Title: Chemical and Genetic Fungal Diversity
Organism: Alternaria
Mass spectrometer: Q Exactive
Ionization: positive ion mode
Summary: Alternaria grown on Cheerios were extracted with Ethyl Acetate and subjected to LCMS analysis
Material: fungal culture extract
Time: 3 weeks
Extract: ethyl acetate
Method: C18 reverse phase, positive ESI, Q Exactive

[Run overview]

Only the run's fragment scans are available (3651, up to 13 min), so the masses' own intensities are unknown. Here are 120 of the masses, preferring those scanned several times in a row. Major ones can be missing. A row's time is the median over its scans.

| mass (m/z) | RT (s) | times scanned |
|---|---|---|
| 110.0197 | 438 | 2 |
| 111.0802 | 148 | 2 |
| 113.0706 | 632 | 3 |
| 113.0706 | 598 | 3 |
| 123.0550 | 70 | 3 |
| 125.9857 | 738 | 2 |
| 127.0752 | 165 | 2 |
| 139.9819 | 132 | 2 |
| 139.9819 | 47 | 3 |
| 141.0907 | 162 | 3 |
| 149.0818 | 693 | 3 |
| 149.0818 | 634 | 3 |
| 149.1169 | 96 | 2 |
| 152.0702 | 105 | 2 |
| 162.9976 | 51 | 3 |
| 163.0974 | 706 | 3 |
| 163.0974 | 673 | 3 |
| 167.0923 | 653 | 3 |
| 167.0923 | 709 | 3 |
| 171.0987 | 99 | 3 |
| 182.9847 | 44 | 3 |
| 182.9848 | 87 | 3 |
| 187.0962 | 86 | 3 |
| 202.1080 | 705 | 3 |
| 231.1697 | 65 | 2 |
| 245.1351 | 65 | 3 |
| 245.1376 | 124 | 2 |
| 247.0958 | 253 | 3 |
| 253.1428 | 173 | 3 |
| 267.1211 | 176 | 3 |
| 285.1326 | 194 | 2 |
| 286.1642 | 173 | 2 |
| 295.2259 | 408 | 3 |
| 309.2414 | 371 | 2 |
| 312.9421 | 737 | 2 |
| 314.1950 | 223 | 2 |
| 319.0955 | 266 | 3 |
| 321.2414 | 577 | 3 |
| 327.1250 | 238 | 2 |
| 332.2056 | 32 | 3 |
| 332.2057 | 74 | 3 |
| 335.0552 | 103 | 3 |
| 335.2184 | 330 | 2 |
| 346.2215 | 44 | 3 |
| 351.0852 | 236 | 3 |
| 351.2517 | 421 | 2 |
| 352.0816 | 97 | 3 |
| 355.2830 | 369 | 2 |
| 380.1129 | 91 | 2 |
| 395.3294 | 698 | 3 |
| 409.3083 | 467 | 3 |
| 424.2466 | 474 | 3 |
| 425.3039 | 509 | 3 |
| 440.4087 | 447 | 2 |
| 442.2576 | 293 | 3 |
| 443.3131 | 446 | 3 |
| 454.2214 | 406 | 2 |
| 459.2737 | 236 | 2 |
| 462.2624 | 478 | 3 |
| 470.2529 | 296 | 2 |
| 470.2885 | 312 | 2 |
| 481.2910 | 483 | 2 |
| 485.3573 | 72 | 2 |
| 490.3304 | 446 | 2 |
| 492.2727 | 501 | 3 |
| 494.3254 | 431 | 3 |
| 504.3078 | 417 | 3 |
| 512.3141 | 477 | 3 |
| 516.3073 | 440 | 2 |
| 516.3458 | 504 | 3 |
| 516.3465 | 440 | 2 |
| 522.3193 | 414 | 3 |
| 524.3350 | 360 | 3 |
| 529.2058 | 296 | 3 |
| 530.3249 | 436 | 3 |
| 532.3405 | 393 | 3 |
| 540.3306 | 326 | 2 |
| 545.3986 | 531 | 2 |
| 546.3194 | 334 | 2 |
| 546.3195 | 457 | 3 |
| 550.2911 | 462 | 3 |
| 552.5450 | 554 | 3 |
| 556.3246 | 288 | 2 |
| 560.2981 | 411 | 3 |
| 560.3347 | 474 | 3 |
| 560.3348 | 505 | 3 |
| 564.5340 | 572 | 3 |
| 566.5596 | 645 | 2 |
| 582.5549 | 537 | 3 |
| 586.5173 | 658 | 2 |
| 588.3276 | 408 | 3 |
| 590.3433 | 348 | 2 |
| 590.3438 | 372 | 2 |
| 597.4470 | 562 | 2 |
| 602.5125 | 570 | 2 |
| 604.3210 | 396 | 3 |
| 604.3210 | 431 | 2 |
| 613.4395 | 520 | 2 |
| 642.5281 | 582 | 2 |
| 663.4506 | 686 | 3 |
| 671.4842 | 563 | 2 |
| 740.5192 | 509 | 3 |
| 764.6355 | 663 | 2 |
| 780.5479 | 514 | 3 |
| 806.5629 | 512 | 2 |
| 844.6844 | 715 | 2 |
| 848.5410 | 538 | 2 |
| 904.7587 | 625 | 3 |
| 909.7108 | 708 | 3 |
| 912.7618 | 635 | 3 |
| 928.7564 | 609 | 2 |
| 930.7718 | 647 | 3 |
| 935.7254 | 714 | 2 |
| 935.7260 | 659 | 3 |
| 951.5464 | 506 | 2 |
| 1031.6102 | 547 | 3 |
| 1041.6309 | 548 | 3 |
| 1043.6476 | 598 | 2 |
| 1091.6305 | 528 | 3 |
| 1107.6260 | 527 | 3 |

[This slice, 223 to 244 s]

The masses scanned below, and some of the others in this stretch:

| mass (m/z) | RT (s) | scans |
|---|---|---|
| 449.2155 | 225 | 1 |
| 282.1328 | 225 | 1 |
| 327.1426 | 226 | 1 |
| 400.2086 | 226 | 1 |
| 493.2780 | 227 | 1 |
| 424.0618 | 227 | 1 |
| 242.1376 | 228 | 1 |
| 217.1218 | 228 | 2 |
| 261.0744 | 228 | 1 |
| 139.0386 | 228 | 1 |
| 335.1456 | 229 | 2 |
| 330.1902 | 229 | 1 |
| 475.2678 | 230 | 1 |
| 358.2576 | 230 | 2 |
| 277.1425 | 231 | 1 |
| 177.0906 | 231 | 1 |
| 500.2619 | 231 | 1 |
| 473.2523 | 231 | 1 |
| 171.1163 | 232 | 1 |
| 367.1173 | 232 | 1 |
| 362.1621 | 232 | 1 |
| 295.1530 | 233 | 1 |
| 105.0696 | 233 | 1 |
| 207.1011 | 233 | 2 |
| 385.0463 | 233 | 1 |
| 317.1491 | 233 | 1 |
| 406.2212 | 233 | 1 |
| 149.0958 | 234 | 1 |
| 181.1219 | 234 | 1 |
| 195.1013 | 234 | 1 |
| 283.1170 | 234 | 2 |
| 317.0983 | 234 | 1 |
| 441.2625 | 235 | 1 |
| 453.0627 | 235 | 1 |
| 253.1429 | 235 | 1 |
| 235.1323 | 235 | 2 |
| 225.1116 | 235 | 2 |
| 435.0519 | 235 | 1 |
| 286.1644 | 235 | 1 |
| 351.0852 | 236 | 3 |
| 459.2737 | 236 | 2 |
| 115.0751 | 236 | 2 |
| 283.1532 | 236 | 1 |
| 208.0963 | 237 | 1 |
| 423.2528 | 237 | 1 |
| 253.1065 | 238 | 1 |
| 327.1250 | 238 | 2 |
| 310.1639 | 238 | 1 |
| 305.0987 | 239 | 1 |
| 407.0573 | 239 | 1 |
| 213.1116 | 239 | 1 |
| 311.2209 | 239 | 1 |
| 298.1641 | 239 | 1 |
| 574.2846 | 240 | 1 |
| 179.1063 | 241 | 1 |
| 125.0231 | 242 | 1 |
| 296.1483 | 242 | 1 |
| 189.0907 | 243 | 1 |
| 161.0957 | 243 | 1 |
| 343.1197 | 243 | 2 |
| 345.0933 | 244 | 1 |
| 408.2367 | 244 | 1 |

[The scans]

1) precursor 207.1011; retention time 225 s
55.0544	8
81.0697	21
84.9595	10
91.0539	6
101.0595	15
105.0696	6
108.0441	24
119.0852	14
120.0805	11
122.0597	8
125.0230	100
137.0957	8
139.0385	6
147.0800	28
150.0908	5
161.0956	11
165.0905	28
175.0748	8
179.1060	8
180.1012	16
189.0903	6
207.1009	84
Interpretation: The ion is best explained as C12H15O3+.
Fragment ions: 207.1009 C12H15O3+ (precursor) | 189.0903 C12H13O2+ (H2O lost) | 179.1060 C11H15O2+ (CO lost) | 175.0748 C11H11O2+ (CH4O lost) | 165.0905 C10H13O2+ (C2H2O lost) | 161.0956 C11H13O+ (CH2O2 lost) | 147.0800 C10H11O+ (C2H4O2 lost) | 139.0385 C7H7O3+ (C5H8 lost) | 137.0957 C9H13O+ (C3H2O2 lost) | 125.0230 C6H5O3+ (C6H10 lost) | 119.0852 C9H11+ (C3H4O3 lost) | 105.0696 C8H9+ (C4H6O3 lost) | 101.0595 C5H9O2+ (C7H6O lost) | 91.0539 C7H7+ (C5H8O3 lost) | 81.0697 C6H9+ (C6H6O3 lost) | 55.0544 C4H7+ (C8H8O3 lost)

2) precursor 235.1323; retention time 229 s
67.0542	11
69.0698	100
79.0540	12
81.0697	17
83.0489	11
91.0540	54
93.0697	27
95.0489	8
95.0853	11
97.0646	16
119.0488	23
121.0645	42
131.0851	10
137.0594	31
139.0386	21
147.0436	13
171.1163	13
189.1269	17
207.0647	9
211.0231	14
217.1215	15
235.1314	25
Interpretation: The ion is C14H19O3+.
Fragment ions: 235.1314 C14H19O3+ (precursor) | 217.1215 C14H17O2+ (H2O lost) | 189.1269 C13H17O+ (CH2O2 lost) | 171.1163 C13H15+ (CH2O2 + H2O lost) | 147.0436 C9H7O2+ (C5H12O lost) | 139.0386 C7H7O3+ (C7H12 lost) | 137.0594 C8H9O2+ (C6H10O lost) | 131.0851 C10H11+ (C4H8O3 lost) | 121.0645 C8H9O+ (C6H10O2 lost) | 119.0488 C8H7O+ (C6H12O2 lost) | 97.0646 C6H9O+ (C8H10O2 lost) | 95.0853 C7H11+ (C7H8O3 lost) | 95.0489 C6H7O+ (C8H12O2 lost) | 93.0697 C7H9+ (C7H10O3 lost) | 91.0540 C7H7+ (C7H12O3 lost) | 83.0489 C5H7O+ (C9H12O2 lost) | 81.0697 C6H9+ (C8H10O3 lost) | 79.0540 C6H7+ (C8H12O3 lost) | 69.0698 C5H9+ (C9H10O3 lost) | 67.0542 C5H7+ (C9H12O3 lost)

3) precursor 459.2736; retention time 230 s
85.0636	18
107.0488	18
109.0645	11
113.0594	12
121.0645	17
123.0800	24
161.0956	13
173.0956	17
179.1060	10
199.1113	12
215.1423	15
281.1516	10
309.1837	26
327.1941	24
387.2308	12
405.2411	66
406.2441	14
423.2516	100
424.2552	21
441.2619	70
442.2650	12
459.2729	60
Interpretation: The ion is C27H39O6+. Class: Steroids and steroid derivatives.
Fragment ions: 459.2729 C27H39O6+ (precursor) | 441.2619 C27H37O5+ (H2O lost) | 423.2516 C27H35O4+ (2 H2O lost) | 405.2411 C27H33O3+ (3 H2O lost) | 387.2308 C27H31O2+ | 327.1941 C21H27O3+ (C6H12O3 lost) | 309.1837 C21H25O2+ (C6H14O4 lost) | 215.1423 C15H19O+ | 199.1113 C14H15O+ | 179.1060 C11H15O2+ | 173.0956 C12H13O+ | 161.0956 C11H13O+ | 123.0800 C8H11O+ | 121.0645 C8H9O+ | 113.0594 C6H9O2+ | 109.0645 C7H9O+ | 107.0488 C7H7O+ | 85.0636 C5H9O+

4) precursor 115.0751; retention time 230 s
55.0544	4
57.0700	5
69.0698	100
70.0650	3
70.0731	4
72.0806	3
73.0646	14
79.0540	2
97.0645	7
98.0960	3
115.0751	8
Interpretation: Likely formula C6H10O2 ([M+H]+, ion C6H11O2+). Class: Lactones.
Fragment ions: 115.0751 C6H11O2+ (precursor) | 97.0645 C6H9O+ (H2O lost) | 73.0646 C4H9O+ (C2H2O lost) | 69.0698 C5H9+ (CH2O2 lost) | 57.0700 C4H9+ (C2H2O2 lost)
Chance of each structure for C6H10O2 [M+H]+: 16% Caprolactone, O=C1CCCCCO1 | 5% 5-Hexanolide, CC1CCCC(=O)O1 | 4% Gamma-Caprolactone, CCC1CCC(=O)O1 | 75% other

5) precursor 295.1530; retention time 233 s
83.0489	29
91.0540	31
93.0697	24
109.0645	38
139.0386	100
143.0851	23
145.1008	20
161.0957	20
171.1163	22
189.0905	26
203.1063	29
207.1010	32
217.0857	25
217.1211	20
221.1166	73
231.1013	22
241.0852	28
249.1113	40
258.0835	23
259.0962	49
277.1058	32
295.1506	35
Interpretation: Likely formula C16H22O5 ([M+H]+, ion C16H23O5+).
Fragment ions: 295.1506 C16H23O5+ (precursor) | 249.1113 C14H17O4+ (C2H6O lost) | 231.1013 C14H15O3+ | 221.1166 C13H17O3+ (C3H6O2 lost) | 217.1211 C14H17O2+ (C2H6O3 lost) | 217.0857 C13H13O3+ | 207.1010 C12H15O3+ (C4H8O2 lost) | 203.1063 C13H15O2+ (C3H8O3 lost) | 189.0905 C12H13O2+ (C4H10O3 lost) | 171.1163 C13H15+ (C3H8O5 lost) | 161.0957 C11H13O+ (C5H10O4 lost) | 145.1008 C11H13+ (C5H10O5 lost) | 143.0851 C11H11+ (C5H12O5 lost) | 139.0386 C7H7O3+ (C9H16O2 lost) | 109.0645 C7H9O+ (C9H14O4 lost) | 93.0697 C7H9+ | 91.0540 C7H7+ | 83.0489 C5H7O+

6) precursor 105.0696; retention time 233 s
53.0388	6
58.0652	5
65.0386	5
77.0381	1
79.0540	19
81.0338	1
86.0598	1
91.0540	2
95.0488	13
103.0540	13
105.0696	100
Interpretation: The ion is C8H9+.
Fragment ions: 105.0696 C8H9+ (precursor) | 91.0540 C7H7+ (CH2 lost) | 79.0540 C6H7+ (C2H2 lost) | 65.0386 C5H5+ (C3H4 lost) | 53.0388 C4H5+ (C4H4 lost)

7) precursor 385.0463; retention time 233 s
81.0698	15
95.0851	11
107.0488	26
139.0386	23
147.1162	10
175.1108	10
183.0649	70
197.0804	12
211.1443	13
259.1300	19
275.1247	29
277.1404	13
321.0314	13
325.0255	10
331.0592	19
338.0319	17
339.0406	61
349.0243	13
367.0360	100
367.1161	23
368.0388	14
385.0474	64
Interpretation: The ion is C20H14ClO6+.
Fragment ions: 385.0474 C20H14ClO6+ (precursor) | 367.0360 C20H12ClO5+ (H2O lost) | 349.0243 C20H10ClO4+ (2 H2O lost) | 339.0406 C19H12ClO4+ (CH2O2 lost) | 338.0319 C19H11ClO4+• | 331.0592 C20H11O5+ | 325.0255 C18H10ClO4+ (C2H4O2 lost) | 321.0314 C19H10ClO3+ (CH2O2 + H2O lost) | 139.0386 C7H7O3+ | 107.0488 C7H7O+

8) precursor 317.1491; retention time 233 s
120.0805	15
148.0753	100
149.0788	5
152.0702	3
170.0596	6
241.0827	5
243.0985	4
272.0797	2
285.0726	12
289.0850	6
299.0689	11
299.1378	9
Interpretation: Ion formula probably C17H21N2O4+.
Fragment ions: 299.1378 C17H19N2O3+ (H2O lost) | 170.0596 C11H8NO+ (C6H13NO3 lost) | 148.0753 C9H10NO+ (C8H11NO3 lost) | 120.0805 C8H10N+ (C9H11NO4 lost)

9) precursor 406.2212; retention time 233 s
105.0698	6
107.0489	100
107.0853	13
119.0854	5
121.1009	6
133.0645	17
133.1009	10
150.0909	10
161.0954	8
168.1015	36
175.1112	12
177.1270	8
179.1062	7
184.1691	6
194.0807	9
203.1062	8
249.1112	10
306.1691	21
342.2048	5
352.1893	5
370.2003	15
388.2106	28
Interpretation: Likely formula C22H31NO6 ([M+H]+, ion C22H32NO6+). Class: Benzene and substituted derivatives.
Fragment ions: 388.2106 C22H30NO5+ (H2O lost) | 370.2003 C22H28NO4+ (2 H2O lost) | 352.1893 C22H26NO3+ (3 H2O lost) | 342.2048 C21H28NO3+ (CH2O2 + H2O lost) | 306.1691 C17H24NO4+ (C5H8O2 lost) | 249.1112 C14H17O4+ (C8H15NO2 lost) | 203.1062 C13H15O2+ | 194.0807 C10H12NO3+ | 184.1691 C11H22NO+ | 179.1062 C11H15O2+ | 177.1270 C12H17O+ | 175.1112 C12H15O+ | 168.1015 C9H14NO2+ | 161.0954 C11H13O+ | 150.0909 C9H12NO+ | 133.0645 C9H9O+ | 119.0854 C9H11+ | 107.0853 C8H11+ | 107.0489 C7H7O+ | 105.0698 C8H9+

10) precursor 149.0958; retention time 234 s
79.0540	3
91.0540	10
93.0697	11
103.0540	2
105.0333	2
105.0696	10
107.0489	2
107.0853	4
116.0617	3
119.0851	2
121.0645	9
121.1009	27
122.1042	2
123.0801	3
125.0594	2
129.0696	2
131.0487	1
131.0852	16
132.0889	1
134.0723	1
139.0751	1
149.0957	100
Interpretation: The ion is C10H13O+.
Fragment ions: 149.0957 C10H13O+ (precursor) | 131.0852 C10H11+ (H2O lost) | 123.0801 C8H11O+ (C2H2 lost) | 121.0645 C8H9O+ (C2H4 lost) | 119.0851 C9H11+ (CH2O lost) | 116.0617 C9H8+• | 107.0853 C8H11+ (C2H2O lost) | 107.0489 C7H7O+ (C3H6 lost) | 105.0696 C8H9+ (C2H4O lost) | 105.0333 C7H5O+ (C3H8 lost) | 103.0540 C8H7+ (C2H6O lost) | 93.0697 C7H9+ (C3H4O lost) | 91.0540 C7H7+ (C3H6O lost) | 79.0540 C6H7+ (C4H6O lost)

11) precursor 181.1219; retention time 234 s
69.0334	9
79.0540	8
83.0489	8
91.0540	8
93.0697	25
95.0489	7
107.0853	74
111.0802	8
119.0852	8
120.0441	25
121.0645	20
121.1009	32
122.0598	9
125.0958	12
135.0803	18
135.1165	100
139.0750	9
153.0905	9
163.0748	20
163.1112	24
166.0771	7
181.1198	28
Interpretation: [M+H]+ of C11H16O2. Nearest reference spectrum Dihydroactinidiolide, CC1(C)CCCC2(C)OC(=O)C=C12; the fit is partial, so an isomer is as likely.
Fragment ions: 181.1198 C11H17O2+ (precursor) | 163.1112 C11H15O+ (H2O lost) | 139.0750 C8H11O2+ (C3H6 lost) | 135.1165 C10H15+ (CH2O2 lost) | 121.0645 C8H9O+ (C3H8O lost) | 119.0852 C9H11+ (C2H6O2 lost) | 107.0853 C8H11+ (C3H6O2 lost) | 93.0697 C7H9+ (C4H8O2 lost) | 91.0540 C7H7+ (C4H10O2 lost) | 79.0540 C6H7+ (C5H10O2 lost) | 69.0334 C4H5O+ (C7H12O lost)

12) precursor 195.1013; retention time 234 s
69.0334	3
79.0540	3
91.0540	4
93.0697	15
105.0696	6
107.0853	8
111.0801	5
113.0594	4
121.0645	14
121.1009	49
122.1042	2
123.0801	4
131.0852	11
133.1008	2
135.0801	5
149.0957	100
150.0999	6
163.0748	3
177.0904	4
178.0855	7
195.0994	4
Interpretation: The ion is C11H15O3+.
Fragment ions: 195.0994 C11H15O3+ (precursor) | 177.0904 C11H13O2+ (H2O lost) | 149.0957 C10H13O+ (CH2O2 lost) | 135.0801 C9H11O+ (C2H4O2 lost) | 131.0852 C10H11+ (CH2O2 + H2O lost) | 121.0645 C8H9O+ (C3H6O2 lost) | 113.0594 C6H9O2+ (C5H6O lost) | 111.0801 C7H11O+ (C4H4O2 lost) | 107.0853 C8H11+ (C3H4O3 lost) | 105.0696 C8H9+ (C3H6O3 lost) | 93.0697 C7H9+ (C4H6O3 lost) | 91.0540 C7H7+ (C4H8O3 lost)

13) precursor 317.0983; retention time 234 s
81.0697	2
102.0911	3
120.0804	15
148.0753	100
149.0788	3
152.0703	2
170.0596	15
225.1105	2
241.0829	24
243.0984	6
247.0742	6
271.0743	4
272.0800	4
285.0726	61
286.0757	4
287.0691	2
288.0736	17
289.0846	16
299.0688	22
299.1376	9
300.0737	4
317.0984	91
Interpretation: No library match. Formula: undetermined. Neutral losses: CH4O to 285.0726.

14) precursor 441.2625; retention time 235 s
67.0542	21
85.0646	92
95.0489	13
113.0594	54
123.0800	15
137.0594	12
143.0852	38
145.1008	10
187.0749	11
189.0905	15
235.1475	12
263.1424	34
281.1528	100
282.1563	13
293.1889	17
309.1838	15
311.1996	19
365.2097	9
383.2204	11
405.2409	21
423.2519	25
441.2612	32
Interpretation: The ion is C27H37O5+.
Fragment ions: 441.2612 C27H37O5+ (precursor) | 423.2519 C27H35O4+ (H2O lost) | 405.2409 C27H33O3+ (2 H2O lost) | 383.2204 C24H31O4+ (C3H6O lost) | 365.2097 C24H29O3+ (C3H8O2 lost) | 311.1996 C21H27O2+ (C6H10O3 lost) | 309.1838 C21H25O2+ (C6H12O3 lost) | 293.1889 C21H25O+ (C6H12O4 lost) | 281.1528 C19H21O2+ (C8H16O3 lost) | 263.1424 C19H19O+ (C8H18O4 lost) | 235.1475 C18H19+ | 189.0905 C12H13O2+ | 187.0749 C12H11O2+ | 145.1008 C11H13+ | 143.0852 C11H11+ | 137.0594 C8H9O2+ | 123.0800 C8H11O+ | 113.0594 C6H9O2+ | 95.0489 C6H7O+ | 85.0646 C5H9O+ | 67.0542 C5H7+

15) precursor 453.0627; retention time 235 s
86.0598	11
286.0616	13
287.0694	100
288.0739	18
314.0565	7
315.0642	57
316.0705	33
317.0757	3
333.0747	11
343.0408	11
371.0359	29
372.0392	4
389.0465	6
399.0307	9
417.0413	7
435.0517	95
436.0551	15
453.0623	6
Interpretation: Likely formula C23H16O8S ([M+H]+, ion C23H17O8S+).
Fragment ions: 453.0623 C23H17O8S+ (precursor) | 435.0517 C23H15O7S+ (H2O lost) | 417.0413 C23H13O6S+ (2 H2O lost) | 389.0465 C22H13O5S+ (CH2O2 + H2O lost) | 343.0408 C21H11O3S+ (C2H6O5 lost) | 333.0747 C20H13O5+ (C3H4O3S lost) | 315.0642 C20H11O4+ (C3H6O4S lost) | 287.0694 C19H11O3+ (C4H6O5S lost) | 286.0616 C19H10O3+•

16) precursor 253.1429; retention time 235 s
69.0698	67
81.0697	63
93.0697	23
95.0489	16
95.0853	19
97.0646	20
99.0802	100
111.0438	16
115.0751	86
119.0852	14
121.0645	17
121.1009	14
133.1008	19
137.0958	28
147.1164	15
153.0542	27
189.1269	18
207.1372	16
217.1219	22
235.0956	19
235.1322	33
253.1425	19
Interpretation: The ion is C14H21O4+.
Fragment ions: 253.1425 C14H21O4+ (precursor) | 235.1322 C14H19O3+ (H2O lost) | 217.1219 C14H17O2+ (2 H2O lost) | 207.1372 C13H19O2+ (CH2O2 lost) | 189.1269 C13H17O+ (CH2O2 + H2O lost) | 153.0542 C8H9O3+ (C6H12O lost) | 137.0958 C9H13O+ (C5H8O3 lost) | 121.0645 C8H9O+ (C6H12O3 lost) | 119.0852 C9H11+ (C5H10O4 lost) | 115.0751 C6H11O2+ (C8H10O2 lost) | 111.0438 C6H7O2+ (C8H14O2 lost) | 99.0802 C6H11O+ (C8H10O3 lost) | 97.0646 C6H9O+ (C8H12O3 lost) | 95.0853 C7H11+ (C7H10O4 lost) | 95.0489 C6H7O+ (C8H14O3 lost) | 93.0697 C7H9+ (C7H12O4 lost) | 81.0697 C6H9+ (C8H12O4 lost) | 69.0698 C5H9+ (C9H12O4 lost)

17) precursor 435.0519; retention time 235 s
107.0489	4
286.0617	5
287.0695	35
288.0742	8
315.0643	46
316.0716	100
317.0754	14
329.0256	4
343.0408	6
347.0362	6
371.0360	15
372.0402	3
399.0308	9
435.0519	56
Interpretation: Elutes with scan 15, and together they fit one molecule, C23H16O8S, as [M+H]+ there and [M+H-H2O]+ here. That would make the ion C23H15O7S+.
Fragment ions: 435.0519 C23H15O7S+ (precursor) | 347.0362 C20H11O4S+ (C3H4O3 lost) | 343.0408 C21H11O3S+ (C2H4O4 lost) | 316.0716 C20H12O4+• | 315.0643 C20H11O4+ (C3H4O3S lost) | 287.0695 C19H11O3+ (C4H4O4S lost) | 107.0489 C7H7O+

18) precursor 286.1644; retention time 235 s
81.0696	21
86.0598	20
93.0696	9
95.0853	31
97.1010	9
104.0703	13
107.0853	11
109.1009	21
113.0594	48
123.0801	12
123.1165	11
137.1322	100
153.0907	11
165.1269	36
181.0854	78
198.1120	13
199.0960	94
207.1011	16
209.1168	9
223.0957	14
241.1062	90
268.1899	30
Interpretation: Ion formula probably C14H24NO5+.
Fragment ions: 241.1062 C12H17O5+ (C2H7N lost) | 223.0957 C12H15O4+ | 209.1168 C12H17O3+ (C2H7NO2 lost) | 207.1011 C12H15O3+ | 199.0960 C10H15O4+ (C4H9NO lost) | 198.1120 C10H16NO3+ (C4H8O2 lost) | 181.0854 C10H13O3+ (C4H11NO2 lost) | 165.1269 C11H17O+ (C3H7NO4 lost) | 153.0907 C9H13O2+ (C5H11NO3 lost) | 137.1322 C10H17+ (C4H7NO5 lost) | 123.1165 C9H15+ (C5H9NO5 lost) | 123.0801 C8H11O+ (C6H13NO4 lost) | 113.0594 C6H9O2+ (C8H15NO3 lost) | 109.1009 C8H13+ (C6H11NO5 lost) | 107.0853 C8H11+ (C6H13NO5 lost) | 104.0703 C4H10NO2+ (C10H14O3 lost) | 97.1010 C7H13+ (C7H11NO5 lost) | 95.0853 C7H11+ (C7H13NO5 lost) | 93.0696 C7H9+ (C7H15NO5 lost) | 86.0598 C4H8NO+ | 81.0696 C6H9+

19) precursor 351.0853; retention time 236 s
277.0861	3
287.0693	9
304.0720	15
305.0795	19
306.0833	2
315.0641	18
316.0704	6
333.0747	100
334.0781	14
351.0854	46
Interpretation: Likely formula C20H14O6 ([M+H]+, ion C20H15O6+).
Fragment ions: 351.0854 C20H15O6+ (precursor) | 333.0747 C20H13O5+ (H2O lost) | 315.0641 C20H11O4+ (2 H2O lost) | 305.0795 C19H13O4+ (CH2O2 lost) | 304.0720 C19H12O4+• | 287.0693 C19H11O3+ (CH2O2 + H2O lost)
Chance of each structure for C20H14O6 [M+H]+: 23% 4,7,8,9,10-pentahydroxy-8,9-dihydro-7H-perylen-3-one, O=C1C=Cc2c3ccc(O)c4c3c(c3ccc(O)c1c23)C(O)C(O)C4O | 20% Stemphyltoxin II, O=C1CCC2(O)c3c(ccc(O)c31)-c1ccc(O)c3c1C2C1OC1C3=O | 16% Alteichin, O=C1CC(O)C2c3c(ccc(O)c31)-c1ccc(O)c3c1C2(O)C=CC3=O | 41% other

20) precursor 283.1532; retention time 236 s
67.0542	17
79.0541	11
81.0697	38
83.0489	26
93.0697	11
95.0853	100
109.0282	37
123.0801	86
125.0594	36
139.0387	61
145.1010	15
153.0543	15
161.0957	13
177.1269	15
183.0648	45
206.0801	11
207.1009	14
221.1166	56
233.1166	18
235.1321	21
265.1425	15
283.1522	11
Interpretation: The ion is C15H23O5+.
Fragment ions: 283.1522 C15H23O5+ (precursor) | 265.1425 C15H21O4+ (H2O lost) | 235.1321 C14H19O3+ (CH4O2 lost) | 233.1166 C14H17O3+ | 221.1166 C13H17O3+ (C2H6O2 lost) | 207.1009 C12H15O3+ (C3H8O2 lost) | 183.0648 C9H11O4+ (C6H12O lost) | 177.1269 C12H17O+ (C3H6O4 lost) | 161.0957 C11H13O+ (C4H10O4 lost) | 153.0543 C8H9O3+ (C7H14O2 lost) | 145.1010 C11H13+ (C4H10O5 lost) | 139.0387 C7H7O3+ (C8H16O2 lost) | 125.0594 C7H9O2+ (C8H14O3 lost) | 123.0801 C8H11O+ (C7H12O4 lost) | 109.0282 C6H5O2+ (C9H18O3 lost) | 95.0853 C7H11+ (C8H12O5 lost) | 93.0697 C7H9+ (C8H14O5 lost) | 83.0489 C5H7O+ | 81.0697 C6H9+ | 79.0541 C6H7+ | 67.0542 C5H7+

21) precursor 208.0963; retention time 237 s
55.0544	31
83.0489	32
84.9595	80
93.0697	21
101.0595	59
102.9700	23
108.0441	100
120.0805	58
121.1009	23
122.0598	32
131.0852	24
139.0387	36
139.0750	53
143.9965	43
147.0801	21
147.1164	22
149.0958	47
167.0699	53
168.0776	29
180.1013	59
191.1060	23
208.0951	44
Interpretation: The ion is C11H14NO3+.
Fragment ions: 208.0951 C11H14NO3+ (precursor) | 180.1013 C10H14NO2+ (CO lost) | 168.0776 C9H12O3+• | 167.0699 C9H11O3+ (C2H3N lost) | 149.0958 C10H13O+ (CHNO2 lost) | 147.0801 C10H11O+ (CH3NO2 lost) | 139.0750 C8H11O2+ (C3H3NO lost) | 139.0387 C7H7O3+ (C4H7N lost) | 131.0852 C10H11+ (CH3NO3 lost) | 122.0598 C7H8NO+ (C4H6O2 lost) | 120.0805 C8H10N+ (C3H4O3 lost) | 108.0441 C6H6NO+ (C5H8O2 lost) | 101.0595 C5H9O2+ (C6H5NO lost) | 93.0697 C7H9+ (C4H5NO3 lost) | 83.0489 C5H7O+ (C6H7NO2 lost) | 55.0544 C4H7+ (C7H7NO3 lost)

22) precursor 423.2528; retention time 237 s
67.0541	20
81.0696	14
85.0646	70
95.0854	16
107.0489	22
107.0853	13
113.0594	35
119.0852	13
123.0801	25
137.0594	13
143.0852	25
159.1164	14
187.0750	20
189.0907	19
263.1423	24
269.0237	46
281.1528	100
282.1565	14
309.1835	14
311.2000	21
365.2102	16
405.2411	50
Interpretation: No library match. Ranked ion formulas (unconfirmed): C27H35O4+ 0.68. Assuming C27H35O4+: assigned ions: 405.2411 C27H33O3+, 365.2102 C24H29O3+, 311.2000 C21H27O2+, 309.1835 C21H25O2+, 281.1528 C19H21O2+, 263.1423 C19H19O+, 189.0907 C12H13O2+, 187.0750 C12H11O2+, 159.1164 C12H15+, 143.0852 C11H11+, 137.0594 C8H9O2+, 123.0801 C8H11O+, 119.0852 C9H11+, 113.0594 C6H9O2+, 107.0853 C8H11+, 107.0489 C7H7O+, 95.0854 C7H11+, 85.0646 C5H9O+, 81.0696 C6H9+, 67.0541 C5H7+.

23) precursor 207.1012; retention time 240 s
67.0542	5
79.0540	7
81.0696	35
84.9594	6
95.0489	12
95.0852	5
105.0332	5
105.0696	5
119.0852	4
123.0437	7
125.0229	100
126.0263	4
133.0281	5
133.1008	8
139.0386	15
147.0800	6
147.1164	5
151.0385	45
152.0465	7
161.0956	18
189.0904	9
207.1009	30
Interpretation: The ion is C12H15O3+. May be an in-source fragment.
Fragment ions: 207.1009 C12H15O3+ (precursor) | 189.0904 C12H13O2+ (H2O lost) | 161.0956 C11H13O+ (CH2O2 lost) | 151.0385 C8H7O3+ (C4H8 lost) | 147.0800 C10H11O+ (C2H4O2 lost) | 139.0386 C7H7O3+ (C5H8 lost) | 133.0281 C8H5O2+ (C4H10O lost) | 125.0229 C6H5O3+ (C6H10 lost) | 123.0437 C7H7O2+ (C5H8O lost) | 119.0852 C9H11+ (C3H4O3 lost) | 105.0696 C8H9+ (C4H6O3 lost) | 105.0332 C7H5O+ (C5H10O2 lost) | 95.0852 C7H11+ (C5H4O3 lost) | 95.0489 C6H7O+ (C6H8O2 lost) | 81.0696 C6H9+ (C6H6O3 lost) | 79.0540 C6H7+ (C6H8O3 lost) | 67.0542 C5H7+ (C7H8O3 lost)

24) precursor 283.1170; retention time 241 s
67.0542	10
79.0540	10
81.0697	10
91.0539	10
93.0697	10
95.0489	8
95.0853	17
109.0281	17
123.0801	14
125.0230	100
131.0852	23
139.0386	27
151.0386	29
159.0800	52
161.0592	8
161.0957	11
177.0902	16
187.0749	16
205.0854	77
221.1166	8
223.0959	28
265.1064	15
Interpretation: Likely formula C14H18O6 ([M+H]+, ion C14H19O6+).
Fragment ions: 265.1064 C14H17O5+ (H2O lost) | 223.0959 C12H15O4+ (C2H4O2 lost) | 221.1166 C13H17O3+ (CH2O3 lost) | 205.0854 C12H13O3+ (C2H6O3 lost) | 187.0749 C12H11O2+ | 177.0902 C11H13O2+ (C3H6O4 lost) | 161.0957 C11H13O+ (C3H6O5 lost) | 161.0592 C10H9O2+ (C4H10O4 lost) | 159.0800 C11H11O+ (C3H8O5 lost) | 151.0386 C8H7O3+ (C6H12O3 lost) | 139.0386 C7H7O3+ (C7H12O3 lost) | 131.0852 C10H11+ (C4H8O6 lost) | 125.0230 C6H5O3+ (C8H14O3 lost) | 123.0801 C8H11O+ (C6H8O5 lost) | 109.0281 C6H5O2+ (C8H14O4 lost) | 95.0853 C7H11+ (C7H8O6 lost) | 95.0489 C6H7O+ (C8H12O5 lost) | 93.0697 C7H9+ (C7H10O6 lost) | 91.0539 C7H7+ (C7H12O6 lost) | 81.0697 C6H9+ | 79.0540 C6H7+ | 67.0542 C5H7+

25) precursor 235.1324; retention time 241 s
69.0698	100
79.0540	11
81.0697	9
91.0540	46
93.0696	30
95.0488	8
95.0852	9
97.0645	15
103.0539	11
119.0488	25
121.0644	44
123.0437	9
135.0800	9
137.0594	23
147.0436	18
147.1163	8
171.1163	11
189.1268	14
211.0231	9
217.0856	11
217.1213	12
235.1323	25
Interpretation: The ion is C14H19O3+.
Fragment ions: 235.1323 C14H19O3+ (precursor) | 217.1213 C14H17O2+ (H2O lost) | 189.1268 C13H17O+ (CH2O2 lost) | 171.1163 C13H15+ (CH2O2 + H2O lost) | 147.0436 C9H7O2+ (C5H12O lost) | 137.0594 C8H9O2+ (C6H10O lost) | 135.0800 C9H11O+ (C5H8O2 lost) | 123.0437 C7H7O2+ (C7H12O lost) | 121.0644 C8H9O+ (C6H10O2 lost) | 119.0488 C8H7O+ (C6H12O2 lost) | 103.0539 C8H7+ (C6H12O3 lost) | 97.0645 C6H9O+ (C8H10O2 lost) | 95.0852 C7H11+ (C7H8O3 lost) | 95.0488 C6H7O+ (C8H12O2 lost) | 93.0696 C7H9+ (C7H10O3 lost) | 91.0540 C7H7+ (C7H12O3 lost) | 81.0697 C6H9+ (C8H10O3 lost) | 79.0540 C6H7+ (C8H12O3 lost) | 69.0698 C5H9+ (C9H10O3 lost)

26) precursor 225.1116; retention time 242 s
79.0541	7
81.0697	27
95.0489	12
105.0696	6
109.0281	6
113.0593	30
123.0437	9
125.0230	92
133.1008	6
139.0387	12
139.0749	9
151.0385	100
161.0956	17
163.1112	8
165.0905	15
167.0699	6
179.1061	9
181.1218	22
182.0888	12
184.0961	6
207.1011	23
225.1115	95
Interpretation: The ion is C12H17O4+.
Fragment ions: 225.1115 C12H17O4+ (precursor) | 207.1011 C12H15O3+ (H2O lost) | 181.1218 C11H17O2+ (CO2 lost) | 179.1061 C11H15O2+ (CH2O2 lost) | 167.0699 C9H11O3+ (C3H6O lost) | 165.0905 C10H13O2+ (C2H4O2 lost) | 163.1112 C11H15O+ (CH2O3 lost) | 161.0956 C11H13O+ (CH2O2 + H2O lost) | 151.0385 C8H7O3+ (C4H10O lost) | 139.0749 C8H11O2+ (C4H6O2 lost) | 139.0387 C7H7O3+ (C5H10O lost) | 125.0230 C6H5O3+ (C6H12O lost) | 123.0437 C7H7O2+ (C5H10O2 lost) | 113.0593 C6H9O2+ (C6H8O2 lost) | 109.0281 C6H5O2+ (C6H12O2 lost) | 105.0696 C8H9+ (C4H8O4 lost) | 95.0489 C6H7O+ (C6H10O3 lost) | 81.0697 C6H9+ (C6H8O4 lost) | 79.0541 C6H7+ (C6H10O4 lost)

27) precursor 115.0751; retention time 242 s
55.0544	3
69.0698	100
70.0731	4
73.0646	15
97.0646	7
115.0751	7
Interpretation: Likely formula C6H10O2 ([M+H]+, ion C6H11O2+). Class: Lactones.
Fragment ions: 115.0751 C6H11O2+ (precursor) | 97.0646 C6H9O+ (H2O lost) | 73.0646 C4H9O+ (C2H2O lost) | 69.0698 C5H9+ (CH2O2 lost)

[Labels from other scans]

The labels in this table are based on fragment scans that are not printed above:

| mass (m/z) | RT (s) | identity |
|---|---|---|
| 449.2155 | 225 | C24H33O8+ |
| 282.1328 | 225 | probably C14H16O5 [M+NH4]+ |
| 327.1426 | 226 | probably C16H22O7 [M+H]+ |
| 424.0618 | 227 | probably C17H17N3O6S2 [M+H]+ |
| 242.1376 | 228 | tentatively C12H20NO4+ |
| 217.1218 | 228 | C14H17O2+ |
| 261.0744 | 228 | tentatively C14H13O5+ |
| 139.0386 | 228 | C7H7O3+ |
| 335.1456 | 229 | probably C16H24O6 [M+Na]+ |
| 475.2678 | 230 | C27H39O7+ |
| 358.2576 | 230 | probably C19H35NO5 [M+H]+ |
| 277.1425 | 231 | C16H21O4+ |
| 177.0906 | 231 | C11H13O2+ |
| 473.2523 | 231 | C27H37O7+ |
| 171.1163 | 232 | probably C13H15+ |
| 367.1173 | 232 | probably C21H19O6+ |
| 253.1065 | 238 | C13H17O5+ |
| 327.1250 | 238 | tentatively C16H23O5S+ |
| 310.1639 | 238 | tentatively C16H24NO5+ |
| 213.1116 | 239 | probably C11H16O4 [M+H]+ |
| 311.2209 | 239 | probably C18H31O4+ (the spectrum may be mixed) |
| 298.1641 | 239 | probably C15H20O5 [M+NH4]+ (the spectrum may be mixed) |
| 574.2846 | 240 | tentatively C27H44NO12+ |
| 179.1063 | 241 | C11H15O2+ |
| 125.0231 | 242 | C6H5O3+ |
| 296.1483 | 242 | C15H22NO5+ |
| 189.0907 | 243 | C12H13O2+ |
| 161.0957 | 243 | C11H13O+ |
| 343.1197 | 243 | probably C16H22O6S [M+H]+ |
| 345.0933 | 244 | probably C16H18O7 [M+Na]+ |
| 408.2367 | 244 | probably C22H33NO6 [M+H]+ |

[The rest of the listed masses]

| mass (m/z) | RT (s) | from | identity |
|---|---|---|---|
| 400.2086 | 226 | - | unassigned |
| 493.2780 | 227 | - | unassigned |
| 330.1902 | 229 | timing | probably [M+NH4]+ of the molecule that gives 335.1456 (C16H24O6) |
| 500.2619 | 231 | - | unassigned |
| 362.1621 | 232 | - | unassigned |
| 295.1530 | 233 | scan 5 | probably C16H22O5 [M+H]+ |
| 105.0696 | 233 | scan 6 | C8H9+ |
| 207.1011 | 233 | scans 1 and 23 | C12H15O3+ |
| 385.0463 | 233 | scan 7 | C20H14ClO6+ |
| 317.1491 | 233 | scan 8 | tentatively C17H21N2O4+ |
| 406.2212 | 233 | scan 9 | probably C22H31NO6 [M+H]+ |
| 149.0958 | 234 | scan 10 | C10H13O+ |
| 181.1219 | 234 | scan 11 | tentatively Dihydroactinidiolide or an isomer, C11H16O2 [M+H]+ |
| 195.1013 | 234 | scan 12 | C11H15O3+ |
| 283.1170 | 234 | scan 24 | probably C14H18O6 [M+H]+ |
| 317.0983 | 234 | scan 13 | unassigned |
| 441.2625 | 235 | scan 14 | C27H37O5+ |
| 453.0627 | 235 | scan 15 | probably C23H16O8S [M+H]+ |
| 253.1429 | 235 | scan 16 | C14H21O4+ |
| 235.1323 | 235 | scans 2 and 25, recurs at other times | C14H19O3+ (perhaps background, or a peak's tail) |
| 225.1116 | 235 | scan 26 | C12H17O4+ |
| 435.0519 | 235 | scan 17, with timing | probably [M+H-H2O]+ of the molecule that gives 453.0627 (C23H16O8S) |
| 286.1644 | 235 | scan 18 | tentatively C14H24NO5+ |
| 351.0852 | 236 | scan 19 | probably C20H14O6 [M+H]+ |
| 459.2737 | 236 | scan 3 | C27H39O6+ |
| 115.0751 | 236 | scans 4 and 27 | probably C6H10O2 [M+H]+ |
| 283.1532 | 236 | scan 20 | C15H23O5+ |
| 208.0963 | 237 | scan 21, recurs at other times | C11H14NO3+ (perhaps background, or a peak's tail) |
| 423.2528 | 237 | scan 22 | unassigned |
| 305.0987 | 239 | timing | probably [M+Na]+ of the molecule that gives 283.1170 (C14H18O6) |
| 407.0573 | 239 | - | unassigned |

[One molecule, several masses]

- At 229 s, 2 masses probably come from one molecule, C16H24O6: 335.1456 [M+Na]+ and 330.1902 [M+NH4]+.
- At 234 s, 2 masses probably come from one molecule, C14H18O6: 283.1170 [M+H]+ and 305.0987 [M+Na]+.
- At 235 s, 2 masses probably come from one molecule, C23H16O8S: 453.0627 [M+H]+ and 435.0519 [M+H-H2O]+.